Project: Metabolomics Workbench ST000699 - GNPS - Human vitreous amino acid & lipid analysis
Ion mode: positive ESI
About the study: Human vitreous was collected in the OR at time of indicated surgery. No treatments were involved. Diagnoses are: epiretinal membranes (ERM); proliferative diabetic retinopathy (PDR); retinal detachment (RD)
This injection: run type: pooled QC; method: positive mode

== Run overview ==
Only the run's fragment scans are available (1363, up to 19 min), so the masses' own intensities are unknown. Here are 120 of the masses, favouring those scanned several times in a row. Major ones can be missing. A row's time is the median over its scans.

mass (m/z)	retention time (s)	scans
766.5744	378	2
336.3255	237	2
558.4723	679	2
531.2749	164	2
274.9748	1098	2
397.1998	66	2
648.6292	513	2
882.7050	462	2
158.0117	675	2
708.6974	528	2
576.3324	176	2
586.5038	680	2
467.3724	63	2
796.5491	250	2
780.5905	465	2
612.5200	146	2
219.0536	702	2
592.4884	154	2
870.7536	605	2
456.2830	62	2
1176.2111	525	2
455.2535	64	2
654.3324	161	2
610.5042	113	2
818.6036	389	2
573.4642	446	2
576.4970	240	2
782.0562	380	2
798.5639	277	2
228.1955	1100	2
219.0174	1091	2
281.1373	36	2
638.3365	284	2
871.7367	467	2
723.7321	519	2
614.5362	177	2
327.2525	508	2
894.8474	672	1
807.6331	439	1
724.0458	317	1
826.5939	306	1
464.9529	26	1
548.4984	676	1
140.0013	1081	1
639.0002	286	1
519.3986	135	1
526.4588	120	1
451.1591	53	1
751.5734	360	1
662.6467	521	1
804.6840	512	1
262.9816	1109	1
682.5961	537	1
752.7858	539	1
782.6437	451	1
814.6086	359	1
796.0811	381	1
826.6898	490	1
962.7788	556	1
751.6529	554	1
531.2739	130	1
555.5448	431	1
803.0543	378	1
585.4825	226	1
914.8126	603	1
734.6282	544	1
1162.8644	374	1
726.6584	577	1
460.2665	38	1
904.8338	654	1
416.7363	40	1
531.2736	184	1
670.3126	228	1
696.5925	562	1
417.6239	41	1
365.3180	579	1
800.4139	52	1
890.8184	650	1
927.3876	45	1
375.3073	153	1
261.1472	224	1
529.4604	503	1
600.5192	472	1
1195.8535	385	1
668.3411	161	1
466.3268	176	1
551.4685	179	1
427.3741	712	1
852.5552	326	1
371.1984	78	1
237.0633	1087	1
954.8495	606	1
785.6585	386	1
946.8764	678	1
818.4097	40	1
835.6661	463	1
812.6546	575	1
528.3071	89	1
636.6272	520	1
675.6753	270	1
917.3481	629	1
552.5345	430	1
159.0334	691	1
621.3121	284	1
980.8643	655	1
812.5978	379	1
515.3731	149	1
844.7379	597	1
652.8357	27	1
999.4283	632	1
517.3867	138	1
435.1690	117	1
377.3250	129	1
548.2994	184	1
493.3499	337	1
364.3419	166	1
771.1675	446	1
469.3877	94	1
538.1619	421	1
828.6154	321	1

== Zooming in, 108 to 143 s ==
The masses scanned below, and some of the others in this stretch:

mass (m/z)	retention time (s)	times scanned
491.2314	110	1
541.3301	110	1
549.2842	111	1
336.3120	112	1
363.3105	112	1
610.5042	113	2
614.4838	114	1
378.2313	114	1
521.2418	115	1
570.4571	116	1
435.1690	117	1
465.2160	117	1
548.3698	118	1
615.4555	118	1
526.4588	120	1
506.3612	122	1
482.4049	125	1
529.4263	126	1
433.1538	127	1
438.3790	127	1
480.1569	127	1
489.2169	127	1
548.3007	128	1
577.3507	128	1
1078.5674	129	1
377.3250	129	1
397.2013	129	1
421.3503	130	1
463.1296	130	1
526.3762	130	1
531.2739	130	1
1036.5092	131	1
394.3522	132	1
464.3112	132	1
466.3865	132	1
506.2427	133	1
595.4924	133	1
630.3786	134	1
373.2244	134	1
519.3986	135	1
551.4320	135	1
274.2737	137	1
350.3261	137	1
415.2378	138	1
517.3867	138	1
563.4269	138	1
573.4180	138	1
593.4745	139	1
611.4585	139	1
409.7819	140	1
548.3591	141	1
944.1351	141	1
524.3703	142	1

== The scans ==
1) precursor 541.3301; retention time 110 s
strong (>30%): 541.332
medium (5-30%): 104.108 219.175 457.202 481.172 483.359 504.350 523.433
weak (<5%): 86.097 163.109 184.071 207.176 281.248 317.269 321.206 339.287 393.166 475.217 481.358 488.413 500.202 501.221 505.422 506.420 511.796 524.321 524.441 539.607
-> By mass alone: 104.108 C5H14NO+, 86.097 C5H12N+.

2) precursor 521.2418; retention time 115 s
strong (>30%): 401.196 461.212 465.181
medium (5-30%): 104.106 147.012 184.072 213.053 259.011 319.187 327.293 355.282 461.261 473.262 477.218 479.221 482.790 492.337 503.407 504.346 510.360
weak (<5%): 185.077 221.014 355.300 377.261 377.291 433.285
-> Best ion formula, uncertain: C28H33N4O6+. The call may need more than this one scan.

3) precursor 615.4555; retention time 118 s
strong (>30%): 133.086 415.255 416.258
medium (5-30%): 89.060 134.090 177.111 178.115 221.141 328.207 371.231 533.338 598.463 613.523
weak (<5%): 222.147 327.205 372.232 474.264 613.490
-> Best ion formula, uncertain: C36H64NaO6+. Another ion of the same compound would help confirm this.

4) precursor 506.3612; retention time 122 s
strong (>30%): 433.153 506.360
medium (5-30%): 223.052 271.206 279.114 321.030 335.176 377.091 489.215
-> Best ion formula, uncertain: C26H53NO6P+. Some main peaks are unassigned, so the spectrum may be mixed.

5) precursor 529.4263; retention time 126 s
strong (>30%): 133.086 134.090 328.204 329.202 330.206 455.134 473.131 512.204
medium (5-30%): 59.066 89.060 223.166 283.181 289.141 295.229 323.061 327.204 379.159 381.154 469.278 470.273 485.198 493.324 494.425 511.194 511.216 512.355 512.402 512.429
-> Precursor loses NH3 to 512.402. By mass alone: 89.060 C4H9O2+.

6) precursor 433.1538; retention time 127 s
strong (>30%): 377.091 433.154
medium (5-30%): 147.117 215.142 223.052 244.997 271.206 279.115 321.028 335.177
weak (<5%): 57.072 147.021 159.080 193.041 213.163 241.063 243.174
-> Precursor loses C4H8 to 377.091, H3PO4 to 335.177. By mass alone: 147.117 C11H15+. Formula candidates: C24H27NaO4P+ 0.09.

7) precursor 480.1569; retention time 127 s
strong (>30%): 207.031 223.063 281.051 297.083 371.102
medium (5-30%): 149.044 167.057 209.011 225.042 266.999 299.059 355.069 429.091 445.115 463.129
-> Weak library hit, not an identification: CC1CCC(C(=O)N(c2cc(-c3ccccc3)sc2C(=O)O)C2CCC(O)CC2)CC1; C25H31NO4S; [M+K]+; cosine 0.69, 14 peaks.

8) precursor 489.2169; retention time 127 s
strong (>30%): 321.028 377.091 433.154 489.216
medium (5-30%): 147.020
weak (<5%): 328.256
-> Best ion formula, uncertain: C23H39O7P2+. Another ion of the same compound would help confirm this. Estimated probability 0.59.
Peaks:
489.216 C23H39O7P2+ (precursor)
433.154 C19H31O7P2+ (C4H8 lost)
377.091 C15H23O7P2+
321.028 C11H15O7P2+
147.020 C5H8O3P+

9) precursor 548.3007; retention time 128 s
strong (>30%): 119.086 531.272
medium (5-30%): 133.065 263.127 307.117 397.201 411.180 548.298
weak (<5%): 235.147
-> Likely formula C33H38O6 ([M+NH4]+, ion C33H42NO6+). Estimated probability 0.90.
Peaks:
548.298 C33H42NO6+ (precursor)
531.272 C33H39O6+ (NH3 lost)
411.180 C24H27O6+
397.201 C24H29O5+
307.117 C16H19O6+
263.127 C15H19O4+
235.147 C18H19+
133.065 C9H9O+
119.086 C9H11+

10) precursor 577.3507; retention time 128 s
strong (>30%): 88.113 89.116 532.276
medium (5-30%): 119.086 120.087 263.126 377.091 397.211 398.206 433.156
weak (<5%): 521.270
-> By mass alone: 119.086 C9H11+, 88.113 C5H14N+.

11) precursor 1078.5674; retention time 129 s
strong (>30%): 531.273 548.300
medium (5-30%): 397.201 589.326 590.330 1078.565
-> Comes out with scan 9, and the two masses fit one molecule, C33H38O6, as [M+NH4]+ there and [2M+NH4]+ here. So this ion is probably C66H80NO12+.

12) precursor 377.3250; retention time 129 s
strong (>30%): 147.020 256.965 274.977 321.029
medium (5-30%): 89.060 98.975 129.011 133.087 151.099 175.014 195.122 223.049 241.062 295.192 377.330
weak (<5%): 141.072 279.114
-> Best ion formula, uncertain: C21H45O5+.

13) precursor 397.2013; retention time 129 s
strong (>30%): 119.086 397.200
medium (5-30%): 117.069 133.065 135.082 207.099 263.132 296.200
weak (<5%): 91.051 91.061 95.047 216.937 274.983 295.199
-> Best ion formula, uncertain: C24H29O5+. Estimated probability 0.66.
Candidates for C24H30O6 [M+H-H2O]+, with the chance of each:
17% Dimethyldibenzylidene sorbitol, Cc1ccc(C2OC3COC(c4ccc(C)c(C)c4)OC3C(C(O)CO)O2)cc1C
83% not listed
Peaks:
397.200 C24H29O5+ (precursor)
135.082 C9H11O+
133.065 C9H9O+
119.086 C9H11+
117.069 C9H9+

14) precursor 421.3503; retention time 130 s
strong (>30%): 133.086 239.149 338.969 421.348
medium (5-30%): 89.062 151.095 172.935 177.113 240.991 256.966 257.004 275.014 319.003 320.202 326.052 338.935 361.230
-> The ion is C23H49O6+. This scan alone may not settle the call.

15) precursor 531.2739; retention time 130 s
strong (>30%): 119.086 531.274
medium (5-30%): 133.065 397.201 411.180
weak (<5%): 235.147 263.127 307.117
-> Comes out with scan 9, and together they fit one molecule, C33H38O6, as [M+NH4]+ there and [M+H]+ here. The ion is then C33H39O6+.
Peaks:
531.274 C33H39O6+ (precursor)
411.180 C24H27O6+
397.201 C24H29O5+
307.117 C16H19O6+
263.127 C15H19O4+
235.147 C18H19+
133.065 C9H9O+
119.086 C9H11+

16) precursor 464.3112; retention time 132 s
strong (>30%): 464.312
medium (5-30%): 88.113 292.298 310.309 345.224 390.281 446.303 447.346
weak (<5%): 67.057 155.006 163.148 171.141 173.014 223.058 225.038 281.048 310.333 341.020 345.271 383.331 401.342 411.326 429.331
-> Precursor loses H2O to 446.303. By mass alone: 163.148 C12H19+.

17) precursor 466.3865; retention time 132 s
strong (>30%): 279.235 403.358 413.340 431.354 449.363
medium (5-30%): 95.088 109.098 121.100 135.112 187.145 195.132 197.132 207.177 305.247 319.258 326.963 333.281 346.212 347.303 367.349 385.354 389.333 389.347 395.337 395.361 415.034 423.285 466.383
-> A weak lead: FA 28:4;O2, C28H48O4, [M+NH4]+. Estimated probability 0.56.
Peaks:
449.363 C28H49O4+ (NH3 lost)
431.354 C28H47O3+ (H2O + NH3 lost)
413.340 C28H45O2+ (2 H2O + NH3 lost)
403.358 C27H47O2+ (CH5NO2 lost)
333.281 C22H37O2+
305.247 C20H33O2+
197.132 C15H17+

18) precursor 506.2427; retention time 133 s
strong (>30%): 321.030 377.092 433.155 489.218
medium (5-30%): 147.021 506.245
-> Likely formula C23H38O7P2 ([M+NH4]+, ion C23H42NO7P2+). Estimated probability 0.81.
Candidates for C23H38O7P2 [M+NH4]+, with the chance of each:
18% CC(C)(C)c1cc(C(C)(C)C)c(OP2OCC3(CO2)COP(=O)(O)OC3)c(C(C)(C)C)c1 (in silico)
82% not listed
Peaks:
506.245 C23H42NO7P2+ (precursor)
489.218 C23H39O7P2+ (NH3 lost)
433.155 C19H31O7P2+ (C4H11N lost)
377.092 C15H23O7P2+
321.030 C11H15O7P2+
147.021 C5H8O3P+

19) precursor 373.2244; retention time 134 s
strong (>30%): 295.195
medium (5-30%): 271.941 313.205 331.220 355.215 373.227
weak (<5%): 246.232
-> Precursor loses C2H4O2 to 313.205. Formula candidates: C18H34N2O4P+ 0.14.

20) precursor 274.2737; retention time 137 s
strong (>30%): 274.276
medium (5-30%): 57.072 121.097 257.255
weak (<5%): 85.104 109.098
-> The ion is C16H36NO2+.

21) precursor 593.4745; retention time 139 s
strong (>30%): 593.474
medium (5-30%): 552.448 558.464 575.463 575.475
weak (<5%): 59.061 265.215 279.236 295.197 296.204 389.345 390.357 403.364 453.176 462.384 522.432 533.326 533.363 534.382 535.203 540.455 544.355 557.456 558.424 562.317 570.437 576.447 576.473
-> Precursor loses H2O to 575.463, 2 H2O to 557.456. By mass alone: 59.061 C2H7N2+.

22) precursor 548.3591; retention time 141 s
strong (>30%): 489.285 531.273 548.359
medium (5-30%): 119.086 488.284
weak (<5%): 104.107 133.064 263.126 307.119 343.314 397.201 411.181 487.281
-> A weak lead: LPC 18:0, C26H54NO7P, [M+Na]+. The selected precursor is its M+2 isotope peak. Estimated probability 0.67.

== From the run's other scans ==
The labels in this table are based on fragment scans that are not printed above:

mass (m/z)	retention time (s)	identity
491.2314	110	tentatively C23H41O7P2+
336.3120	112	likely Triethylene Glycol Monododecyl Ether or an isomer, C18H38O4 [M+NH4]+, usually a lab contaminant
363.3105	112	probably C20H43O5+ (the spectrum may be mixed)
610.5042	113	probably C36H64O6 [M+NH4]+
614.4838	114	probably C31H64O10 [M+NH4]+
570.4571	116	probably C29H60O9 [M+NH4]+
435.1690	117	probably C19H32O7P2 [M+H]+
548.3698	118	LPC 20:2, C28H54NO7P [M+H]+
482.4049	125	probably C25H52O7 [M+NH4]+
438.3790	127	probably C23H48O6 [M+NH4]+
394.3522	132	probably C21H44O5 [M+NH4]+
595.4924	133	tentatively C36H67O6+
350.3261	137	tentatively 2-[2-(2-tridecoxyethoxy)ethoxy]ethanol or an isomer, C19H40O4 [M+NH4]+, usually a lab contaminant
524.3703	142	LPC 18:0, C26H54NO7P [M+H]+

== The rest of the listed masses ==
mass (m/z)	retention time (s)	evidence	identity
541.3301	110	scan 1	not assigned
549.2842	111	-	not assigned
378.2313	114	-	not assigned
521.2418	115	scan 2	tentatively C28H33N4O6+
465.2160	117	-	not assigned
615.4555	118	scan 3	tentatively C36H64NaO6+
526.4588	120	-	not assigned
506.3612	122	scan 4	tentatively C26H53NO6P+ (the spectrum may be mixed)
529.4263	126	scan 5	not assigned
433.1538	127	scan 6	not assigned
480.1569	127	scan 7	not assigned
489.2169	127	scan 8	tentatively C23H39O7P2+
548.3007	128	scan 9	probably C33H38O6 [M+NH4]+
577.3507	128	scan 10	not assigned
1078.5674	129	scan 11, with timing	probably [2M+NH4]+ of the molecule that gives 548.3007 (C33H38O6)
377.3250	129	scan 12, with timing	probably [M+H]+ of the molecule that gives 394.3522 (C21H44O5)
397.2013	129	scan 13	tentatively C24H29O5+
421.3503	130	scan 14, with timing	probably [M+H]+ of the molecule that gives 438.3790 (C23H48O6)
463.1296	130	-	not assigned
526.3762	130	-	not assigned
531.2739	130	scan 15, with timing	probably [M+H]+ of the molecule that gives 548.3007 (C33H38O6)
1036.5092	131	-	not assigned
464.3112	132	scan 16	not assigned
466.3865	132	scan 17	tentatively FA 28:4;O2, C28H48O4 [M+NH4]+
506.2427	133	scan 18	probably C23H38O7P2 [M+NH4]+
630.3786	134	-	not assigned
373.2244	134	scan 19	not assigned
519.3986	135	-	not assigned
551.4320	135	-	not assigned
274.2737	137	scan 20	probably C16H36NO2+
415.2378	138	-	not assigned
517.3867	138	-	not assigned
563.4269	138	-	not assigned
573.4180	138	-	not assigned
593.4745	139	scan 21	not assigned
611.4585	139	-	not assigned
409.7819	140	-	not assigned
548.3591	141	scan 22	perhaps an isotope peak of C26H54NNaO7P+
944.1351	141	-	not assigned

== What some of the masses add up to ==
- At 127 s, 2 masses probably come from one molecule, C23H48O6: 438.3790 [M+NH4]+ and 421.3503 [M+H]+.
- At 128 s, 3 masses probably come from one molecule, C33H38O6: 548.3007 [M+NH4]+, 531.2739 [M+H]+ and 1078.5674 [2M+NH4]+.
- At 132 s, 2 masses probably come from one molecule, C21H44O5: 394.3522 [M+NH4]+ and 377.3250 [M+H]+.